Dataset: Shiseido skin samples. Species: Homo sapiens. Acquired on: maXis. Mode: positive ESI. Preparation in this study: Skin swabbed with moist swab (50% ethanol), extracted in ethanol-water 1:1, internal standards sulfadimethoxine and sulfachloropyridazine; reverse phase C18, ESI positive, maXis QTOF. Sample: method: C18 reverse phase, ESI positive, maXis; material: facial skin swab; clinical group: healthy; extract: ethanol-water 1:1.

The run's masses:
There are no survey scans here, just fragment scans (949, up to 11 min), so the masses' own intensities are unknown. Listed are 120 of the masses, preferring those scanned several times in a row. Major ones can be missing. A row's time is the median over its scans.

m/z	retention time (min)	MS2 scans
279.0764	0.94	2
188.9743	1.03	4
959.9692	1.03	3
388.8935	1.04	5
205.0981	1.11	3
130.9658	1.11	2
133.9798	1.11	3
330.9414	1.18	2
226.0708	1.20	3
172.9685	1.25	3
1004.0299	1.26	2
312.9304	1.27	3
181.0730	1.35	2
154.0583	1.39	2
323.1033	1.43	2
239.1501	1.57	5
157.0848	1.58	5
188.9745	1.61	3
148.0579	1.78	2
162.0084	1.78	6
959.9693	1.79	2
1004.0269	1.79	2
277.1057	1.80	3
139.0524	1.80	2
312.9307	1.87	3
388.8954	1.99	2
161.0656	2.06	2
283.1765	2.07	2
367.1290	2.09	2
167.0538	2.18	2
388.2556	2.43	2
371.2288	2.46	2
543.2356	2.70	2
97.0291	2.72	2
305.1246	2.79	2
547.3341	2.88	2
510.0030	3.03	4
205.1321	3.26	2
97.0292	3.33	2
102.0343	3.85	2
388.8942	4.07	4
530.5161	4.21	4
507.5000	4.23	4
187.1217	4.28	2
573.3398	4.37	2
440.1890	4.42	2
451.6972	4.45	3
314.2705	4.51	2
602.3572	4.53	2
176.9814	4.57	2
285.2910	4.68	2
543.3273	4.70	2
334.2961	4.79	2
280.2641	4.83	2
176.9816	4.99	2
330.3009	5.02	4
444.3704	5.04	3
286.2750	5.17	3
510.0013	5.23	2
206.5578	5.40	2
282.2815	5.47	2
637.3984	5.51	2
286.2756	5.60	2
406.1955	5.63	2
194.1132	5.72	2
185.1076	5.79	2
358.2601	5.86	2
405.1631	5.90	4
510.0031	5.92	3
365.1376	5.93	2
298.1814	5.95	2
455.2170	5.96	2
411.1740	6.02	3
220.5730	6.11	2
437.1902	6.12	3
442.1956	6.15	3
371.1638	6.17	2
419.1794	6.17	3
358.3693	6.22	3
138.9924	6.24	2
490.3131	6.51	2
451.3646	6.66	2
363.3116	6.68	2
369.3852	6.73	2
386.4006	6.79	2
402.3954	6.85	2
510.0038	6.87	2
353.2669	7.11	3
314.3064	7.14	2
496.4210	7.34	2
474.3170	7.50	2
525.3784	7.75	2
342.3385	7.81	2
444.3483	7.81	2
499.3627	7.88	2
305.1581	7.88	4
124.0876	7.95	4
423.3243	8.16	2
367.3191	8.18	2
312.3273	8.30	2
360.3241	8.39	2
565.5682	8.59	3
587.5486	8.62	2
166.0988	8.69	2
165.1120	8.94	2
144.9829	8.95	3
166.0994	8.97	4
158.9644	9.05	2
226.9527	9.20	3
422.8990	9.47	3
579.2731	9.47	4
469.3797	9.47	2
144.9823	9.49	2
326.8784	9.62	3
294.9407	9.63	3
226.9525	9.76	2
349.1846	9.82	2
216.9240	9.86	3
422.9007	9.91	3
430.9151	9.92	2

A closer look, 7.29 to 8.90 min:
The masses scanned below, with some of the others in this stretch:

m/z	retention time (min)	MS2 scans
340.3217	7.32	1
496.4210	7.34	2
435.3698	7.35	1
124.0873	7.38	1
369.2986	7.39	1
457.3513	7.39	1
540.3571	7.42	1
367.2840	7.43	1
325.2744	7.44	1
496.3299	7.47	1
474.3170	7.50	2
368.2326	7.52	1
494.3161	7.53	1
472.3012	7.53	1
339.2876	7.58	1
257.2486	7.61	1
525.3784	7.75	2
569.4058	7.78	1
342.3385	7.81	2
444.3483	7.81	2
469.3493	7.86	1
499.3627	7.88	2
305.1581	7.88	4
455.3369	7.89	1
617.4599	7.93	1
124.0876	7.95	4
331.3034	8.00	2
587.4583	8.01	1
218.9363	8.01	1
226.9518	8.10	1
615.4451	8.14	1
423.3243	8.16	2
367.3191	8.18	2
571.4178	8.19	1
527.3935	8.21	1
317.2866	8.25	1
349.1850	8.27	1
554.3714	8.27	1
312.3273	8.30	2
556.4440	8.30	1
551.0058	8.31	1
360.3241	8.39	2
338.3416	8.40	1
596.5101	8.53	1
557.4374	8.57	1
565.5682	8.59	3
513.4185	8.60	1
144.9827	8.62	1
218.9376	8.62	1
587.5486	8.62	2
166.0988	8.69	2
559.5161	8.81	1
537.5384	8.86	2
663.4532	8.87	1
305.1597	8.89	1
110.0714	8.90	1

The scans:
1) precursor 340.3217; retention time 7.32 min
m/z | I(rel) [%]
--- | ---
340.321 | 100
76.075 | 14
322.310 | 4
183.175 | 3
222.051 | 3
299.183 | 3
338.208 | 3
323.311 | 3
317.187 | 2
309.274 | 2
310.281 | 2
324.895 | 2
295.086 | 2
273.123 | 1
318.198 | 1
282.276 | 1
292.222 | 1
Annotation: Ion formula probably C21H42NO2+.

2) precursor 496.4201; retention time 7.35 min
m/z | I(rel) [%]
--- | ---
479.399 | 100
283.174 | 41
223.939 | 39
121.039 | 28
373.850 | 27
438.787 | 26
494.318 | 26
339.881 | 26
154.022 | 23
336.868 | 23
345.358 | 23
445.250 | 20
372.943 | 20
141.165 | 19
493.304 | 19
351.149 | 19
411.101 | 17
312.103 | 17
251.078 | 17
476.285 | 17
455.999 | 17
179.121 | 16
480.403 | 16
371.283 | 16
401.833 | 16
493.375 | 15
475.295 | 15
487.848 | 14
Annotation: Composition C26H58NO7+; not identified further. A better scan would help confirm this. Some main peaks are unassigned, so the spectrum may be mixed.

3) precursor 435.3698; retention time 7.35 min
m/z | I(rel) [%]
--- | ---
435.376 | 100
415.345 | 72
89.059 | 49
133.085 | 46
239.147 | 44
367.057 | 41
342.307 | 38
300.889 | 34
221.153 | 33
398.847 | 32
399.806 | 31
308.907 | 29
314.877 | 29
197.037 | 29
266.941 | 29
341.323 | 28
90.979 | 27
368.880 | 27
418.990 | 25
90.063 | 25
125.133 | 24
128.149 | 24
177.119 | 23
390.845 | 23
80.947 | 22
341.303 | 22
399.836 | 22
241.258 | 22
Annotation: No confident match or formula.

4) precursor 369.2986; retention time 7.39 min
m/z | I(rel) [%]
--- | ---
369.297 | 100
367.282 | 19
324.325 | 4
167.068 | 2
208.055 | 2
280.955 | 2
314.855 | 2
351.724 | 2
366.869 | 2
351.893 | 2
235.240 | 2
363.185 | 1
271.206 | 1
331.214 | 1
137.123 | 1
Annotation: Ion formula probably C22H41O4+. A better scan would help confirm this.

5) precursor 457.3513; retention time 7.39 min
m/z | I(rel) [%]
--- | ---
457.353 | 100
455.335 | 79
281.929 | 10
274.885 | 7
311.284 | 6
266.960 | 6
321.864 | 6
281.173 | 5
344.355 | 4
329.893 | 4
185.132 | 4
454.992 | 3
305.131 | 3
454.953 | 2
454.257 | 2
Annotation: Ion formula probably C26H49O6+. A better scan would help confirm this.

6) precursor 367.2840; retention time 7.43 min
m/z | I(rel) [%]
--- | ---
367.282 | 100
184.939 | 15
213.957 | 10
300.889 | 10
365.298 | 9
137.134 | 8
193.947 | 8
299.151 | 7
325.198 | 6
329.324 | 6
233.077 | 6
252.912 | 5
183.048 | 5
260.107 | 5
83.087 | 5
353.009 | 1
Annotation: Composition C20H40NaO4+; not identified further. This ion alone may not settle the call.

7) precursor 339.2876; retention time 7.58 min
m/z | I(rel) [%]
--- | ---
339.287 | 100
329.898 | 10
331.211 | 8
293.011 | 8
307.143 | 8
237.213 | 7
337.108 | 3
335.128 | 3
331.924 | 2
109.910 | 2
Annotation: Ion formula probably C19H40NaO3+. This ion alone may not settle the call.

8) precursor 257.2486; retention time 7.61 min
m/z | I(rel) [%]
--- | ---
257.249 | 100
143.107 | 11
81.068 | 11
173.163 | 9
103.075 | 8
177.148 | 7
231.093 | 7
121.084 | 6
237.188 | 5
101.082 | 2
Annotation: C16H33O2+; most likely C16H32O2 as [M+H]+. No structure assigned.

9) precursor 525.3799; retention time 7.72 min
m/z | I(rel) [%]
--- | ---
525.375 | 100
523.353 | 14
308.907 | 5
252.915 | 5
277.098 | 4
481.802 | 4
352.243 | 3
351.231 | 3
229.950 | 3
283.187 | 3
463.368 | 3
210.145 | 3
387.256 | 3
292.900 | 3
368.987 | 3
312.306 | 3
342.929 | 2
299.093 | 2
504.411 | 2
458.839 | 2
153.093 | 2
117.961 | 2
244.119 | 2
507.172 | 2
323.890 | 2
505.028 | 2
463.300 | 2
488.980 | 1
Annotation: Ion formula probably C28H54NaO7+. A better scan would help confirm this.

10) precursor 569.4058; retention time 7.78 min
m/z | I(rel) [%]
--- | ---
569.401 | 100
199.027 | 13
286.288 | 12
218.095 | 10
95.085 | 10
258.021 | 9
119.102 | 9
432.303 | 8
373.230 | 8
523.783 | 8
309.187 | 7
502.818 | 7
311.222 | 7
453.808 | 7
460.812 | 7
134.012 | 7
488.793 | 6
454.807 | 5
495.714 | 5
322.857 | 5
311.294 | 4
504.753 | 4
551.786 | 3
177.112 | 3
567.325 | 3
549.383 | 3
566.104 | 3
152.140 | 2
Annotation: Ion formula probably C30H58NaO8+. This ion alone may not settle the call.

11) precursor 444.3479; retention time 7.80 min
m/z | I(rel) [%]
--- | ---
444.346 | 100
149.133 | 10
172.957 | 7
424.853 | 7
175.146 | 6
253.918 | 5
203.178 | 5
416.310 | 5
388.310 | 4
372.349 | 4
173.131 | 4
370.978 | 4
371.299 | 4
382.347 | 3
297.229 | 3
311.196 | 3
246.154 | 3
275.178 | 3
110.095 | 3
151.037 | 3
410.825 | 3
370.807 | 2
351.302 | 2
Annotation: Ion formula probably C28H46NO3+. A better scan would help confirm this.

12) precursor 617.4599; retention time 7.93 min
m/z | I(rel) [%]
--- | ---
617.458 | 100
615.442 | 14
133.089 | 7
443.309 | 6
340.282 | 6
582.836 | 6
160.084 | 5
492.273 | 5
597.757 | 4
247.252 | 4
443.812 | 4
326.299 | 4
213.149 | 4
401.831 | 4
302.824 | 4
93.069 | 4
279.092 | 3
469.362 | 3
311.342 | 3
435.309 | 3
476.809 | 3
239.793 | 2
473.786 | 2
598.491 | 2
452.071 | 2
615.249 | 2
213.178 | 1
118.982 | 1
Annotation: Ion formula probably C32H66NaO9+. This ion alone may not settle the call.

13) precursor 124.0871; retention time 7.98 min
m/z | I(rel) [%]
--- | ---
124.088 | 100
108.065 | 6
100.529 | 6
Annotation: Composition C6H10N3+; not identified further. A better scan would help confirm this.

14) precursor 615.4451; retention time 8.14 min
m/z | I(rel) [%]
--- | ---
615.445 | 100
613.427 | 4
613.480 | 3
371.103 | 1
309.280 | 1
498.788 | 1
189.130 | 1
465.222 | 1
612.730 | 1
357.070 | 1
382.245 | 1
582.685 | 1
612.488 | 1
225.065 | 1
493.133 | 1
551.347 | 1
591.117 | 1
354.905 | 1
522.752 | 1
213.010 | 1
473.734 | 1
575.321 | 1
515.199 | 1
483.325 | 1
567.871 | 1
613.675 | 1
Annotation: Composition C32H64NaO9+; not identified further. This ion alone may not settle the call.

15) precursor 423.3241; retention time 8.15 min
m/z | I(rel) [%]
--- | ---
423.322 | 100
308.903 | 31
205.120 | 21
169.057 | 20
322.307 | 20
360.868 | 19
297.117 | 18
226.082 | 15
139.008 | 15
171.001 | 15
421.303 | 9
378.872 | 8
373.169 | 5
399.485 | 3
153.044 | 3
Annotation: Ion formula probably C27H44NaO2+. This ion alone may not settle the call. Some main peaks are unassigned, so the spectrum may be mixed.

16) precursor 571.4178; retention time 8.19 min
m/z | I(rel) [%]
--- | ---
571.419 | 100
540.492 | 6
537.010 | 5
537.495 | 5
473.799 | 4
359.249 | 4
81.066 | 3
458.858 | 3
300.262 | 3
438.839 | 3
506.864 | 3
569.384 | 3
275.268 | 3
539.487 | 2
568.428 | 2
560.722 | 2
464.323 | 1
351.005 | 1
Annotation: Composition C30H60NaO8+; not identified further. This ion alone may not settle the call.

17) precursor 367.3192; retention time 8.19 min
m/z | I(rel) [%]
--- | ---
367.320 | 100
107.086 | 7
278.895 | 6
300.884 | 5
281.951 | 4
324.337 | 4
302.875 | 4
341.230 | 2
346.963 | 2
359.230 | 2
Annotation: Composition C21H44NaO3+; not identified further. This ion alone may not settle the call.

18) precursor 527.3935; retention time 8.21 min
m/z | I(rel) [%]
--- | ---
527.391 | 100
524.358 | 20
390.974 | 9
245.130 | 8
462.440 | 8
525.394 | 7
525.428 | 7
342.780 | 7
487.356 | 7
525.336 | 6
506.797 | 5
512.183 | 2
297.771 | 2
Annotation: Composition C28H56NaO7+; not identified further. This ion alone may not settle the call.

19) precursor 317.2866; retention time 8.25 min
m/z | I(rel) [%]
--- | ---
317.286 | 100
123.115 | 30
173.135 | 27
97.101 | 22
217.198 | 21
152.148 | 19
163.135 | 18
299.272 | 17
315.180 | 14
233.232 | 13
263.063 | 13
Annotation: Ion formula probably C22H37O+. A better scan would help confirm this.

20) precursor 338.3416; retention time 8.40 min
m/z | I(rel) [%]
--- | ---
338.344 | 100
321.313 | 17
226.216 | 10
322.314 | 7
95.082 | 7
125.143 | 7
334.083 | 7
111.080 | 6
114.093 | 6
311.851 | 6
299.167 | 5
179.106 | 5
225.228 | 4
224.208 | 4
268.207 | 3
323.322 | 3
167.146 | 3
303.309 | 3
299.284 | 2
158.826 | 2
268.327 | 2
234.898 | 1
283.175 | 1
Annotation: Ion formula probably C22H44NO+.

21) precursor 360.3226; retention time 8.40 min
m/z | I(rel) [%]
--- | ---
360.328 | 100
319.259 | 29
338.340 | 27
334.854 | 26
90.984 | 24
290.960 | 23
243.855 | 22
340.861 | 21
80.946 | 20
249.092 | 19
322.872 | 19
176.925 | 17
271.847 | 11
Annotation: Ion formula probably C22H43NNaO+. This ion alone may not settle the call. Some main peaks are unassigned, so the spectrum may be mixed.

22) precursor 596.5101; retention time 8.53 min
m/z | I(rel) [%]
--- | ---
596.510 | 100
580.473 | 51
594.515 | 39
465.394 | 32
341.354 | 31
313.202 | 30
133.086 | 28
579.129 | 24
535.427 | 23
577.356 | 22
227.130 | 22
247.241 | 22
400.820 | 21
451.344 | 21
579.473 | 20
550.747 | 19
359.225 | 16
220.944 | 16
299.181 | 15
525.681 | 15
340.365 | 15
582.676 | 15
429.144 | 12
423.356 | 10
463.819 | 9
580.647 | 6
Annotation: Composition C32H70NO8+; not identified further. A better scan would help confirm this.

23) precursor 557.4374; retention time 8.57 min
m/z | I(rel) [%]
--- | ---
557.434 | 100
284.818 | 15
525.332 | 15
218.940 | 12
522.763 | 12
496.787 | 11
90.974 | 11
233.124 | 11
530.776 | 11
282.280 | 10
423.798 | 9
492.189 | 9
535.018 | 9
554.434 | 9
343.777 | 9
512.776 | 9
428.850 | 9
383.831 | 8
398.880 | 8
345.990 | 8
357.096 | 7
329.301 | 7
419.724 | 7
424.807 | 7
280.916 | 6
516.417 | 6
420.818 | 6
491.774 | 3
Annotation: Ion formula probably C30H62NaO7+. This ion alone may not settle the call.

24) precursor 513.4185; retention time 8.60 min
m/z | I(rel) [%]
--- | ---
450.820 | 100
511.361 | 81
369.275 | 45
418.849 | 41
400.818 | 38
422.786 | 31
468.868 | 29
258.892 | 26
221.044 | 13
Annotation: Ion formula probably C28H58NaO6+. This ion alone may not settle the call.

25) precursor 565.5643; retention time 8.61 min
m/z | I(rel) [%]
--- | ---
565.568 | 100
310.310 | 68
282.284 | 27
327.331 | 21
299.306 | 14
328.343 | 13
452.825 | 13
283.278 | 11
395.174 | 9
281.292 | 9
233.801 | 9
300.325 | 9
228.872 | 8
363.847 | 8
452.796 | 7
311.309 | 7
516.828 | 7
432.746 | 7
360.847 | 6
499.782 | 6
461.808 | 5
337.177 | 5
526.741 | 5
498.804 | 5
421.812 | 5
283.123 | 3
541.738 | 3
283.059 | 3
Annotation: Ion formula probably C36H73N2O2+. (p = 0.58).
Annotated peaks: m/z 565.568 C36H73N2O2+ (precursor); m/z 311.309 C19H39N2O+; m/z 310.310 C20H40NO+; m/z 300.325 C19H42NO+; m/z 299.306 C18H39N2O+; m/z 283.278 C17H35N2O+
Ranked candidates for C36H72N2O2 [M+H]+: N-[2-(hexadecanoylamino)ethyl]octadecanamide, CCCCCCCCCCCCCCCCCC(=O)NCCNC(=O)CCCCCCCCCCCCCCC, p=0.31; N-[4-(hexadecanoylamino)butyl]hexadecanamide, CCCCCCCCCCCCCCCC(=O)NCCCCNC(=O)CCCCCCCCCCCCCCC, p=0.10; other, p=0.59

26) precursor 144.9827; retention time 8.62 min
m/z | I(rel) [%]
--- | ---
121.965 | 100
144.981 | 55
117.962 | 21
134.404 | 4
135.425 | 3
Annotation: Composition C5H2N2NaS+; not identified further. A better scan would help confirm this. Some main peaks are unassigned, so the spectrum may be mixed.

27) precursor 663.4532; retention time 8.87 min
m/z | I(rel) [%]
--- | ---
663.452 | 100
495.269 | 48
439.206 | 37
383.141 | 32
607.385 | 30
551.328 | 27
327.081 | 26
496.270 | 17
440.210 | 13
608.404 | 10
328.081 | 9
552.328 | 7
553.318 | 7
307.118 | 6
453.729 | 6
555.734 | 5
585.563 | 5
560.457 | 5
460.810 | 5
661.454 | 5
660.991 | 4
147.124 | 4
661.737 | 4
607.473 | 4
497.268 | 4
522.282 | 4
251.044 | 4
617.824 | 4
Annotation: Tentative: Tris(2,4-di-tert-butylphenyl)phosphate (C42H63O4P, [M+H]+), CC(C)(C)c1ccc(OP(=O)(Oc2ccc(C(C)(C)C)cc2C(C)(C)C)Oc2ccc(C(C)(C)C)cc2C(C)(C)C)c(C(C)(C)C)c1, or a close isomer.
Annotated peaks: m/z 663.452 C42H64O4P+ (precursor); m/z 551.328 C34H48O4P+; m/z 495.269 C30H40O4P+; m/z 439.206 C26H32O4P+; m/z 383.141 C22H24O4P+

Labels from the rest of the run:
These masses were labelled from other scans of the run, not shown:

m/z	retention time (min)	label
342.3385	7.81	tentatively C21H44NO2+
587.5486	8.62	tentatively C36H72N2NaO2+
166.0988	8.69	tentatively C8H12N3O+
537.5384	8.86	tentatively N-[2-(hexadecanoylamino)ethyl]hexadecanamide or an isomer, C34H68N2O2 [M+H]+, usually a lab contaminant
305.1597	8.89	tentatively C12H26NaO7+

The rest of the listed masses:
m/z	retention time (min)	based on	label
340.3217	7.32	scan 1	tentatively C21H42NO2+
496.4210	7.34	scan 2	probably C26H58NO7+ (the spectrum may be mixed)
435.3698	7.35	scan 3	no label
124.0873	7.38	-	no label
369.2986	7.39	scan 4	tentatively C22H41O4+
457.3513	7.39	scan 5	tentatively C26H49O6+
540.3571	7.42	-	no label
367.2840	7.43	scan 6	probably C20H40NaO4+
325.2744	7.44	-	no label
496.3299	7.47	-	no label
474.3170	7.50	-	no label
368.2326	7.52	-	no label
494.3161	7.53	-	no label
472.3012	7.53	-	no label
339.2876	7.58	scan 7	tentatively C19H40NaO3+
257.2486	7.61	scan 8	probably C16H32O2 [M+H]+
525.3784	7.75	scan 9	tentatively C28H54NaO7+
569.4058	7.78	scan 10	tentatively C30H58NaO8+
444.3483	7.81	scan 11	tentatively C28H46NO3+
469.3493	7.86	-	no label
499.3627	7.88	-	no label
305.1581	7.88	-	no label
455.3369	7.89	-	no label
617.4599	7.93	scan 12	tentatively C32H66NaO9+
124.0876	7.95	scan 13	probably C6H10N3+
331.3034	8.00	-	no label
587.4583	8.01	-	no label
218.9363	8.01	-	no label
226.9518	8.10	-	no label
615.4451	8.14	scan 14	probably C32H64NaO9+
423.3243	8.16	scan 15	tentatively C27H44NaO2+ (the spectrum may be mixed)
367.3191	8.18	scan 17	probably C21H44NaO3+
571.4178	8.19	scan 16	probably C30H60NaO8+
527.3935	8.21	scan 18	probably C28H56NaO7+
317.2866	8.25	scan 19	tentatively C22H37O+
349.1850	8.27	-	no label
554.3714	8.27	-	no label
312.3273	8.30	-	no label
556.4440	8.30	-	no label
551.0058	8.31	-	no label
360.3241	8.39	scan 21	tentatively C22H43NNaO+ (the spectrum may be mixed)
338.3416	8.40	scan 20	tentatively C22H44NO+
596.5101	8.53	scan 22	probably C32H70NO8+
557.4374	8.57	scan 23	tentatively C30H62NaO7+
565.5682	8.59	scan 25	tentatively C36H73N2O2+
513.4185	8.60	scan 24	tentatively C28H58NaO6+
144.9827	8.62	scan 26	probably C5H2N2NaS+ (the spectrum may be mixed)
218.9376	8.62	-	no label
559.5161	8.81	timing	probably [M+Na]+ of the molecule that gives 537.5384 (tentatively N-[2-(hexadecanoylamino)ethyl]hexadecanamide or an isomer), usually a lab contaminant
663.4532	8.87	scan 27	tentatively Tris(2,4-di-tert-butylphenyl)phosphate or an isomer, C42H63O4P [M+H]+, usually a lab contaminant
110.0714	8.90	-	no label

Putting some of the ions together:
- At 8.86 min, 2 masses probably come from one molecule, tentatively N-[2-(hexadecanoylamino)ethyl]hexadecanamide or an isomer (C34H68N2O2), usually a lab contaminant: 537.5384 [M+H]+ and 559.5161 [M+Na]+.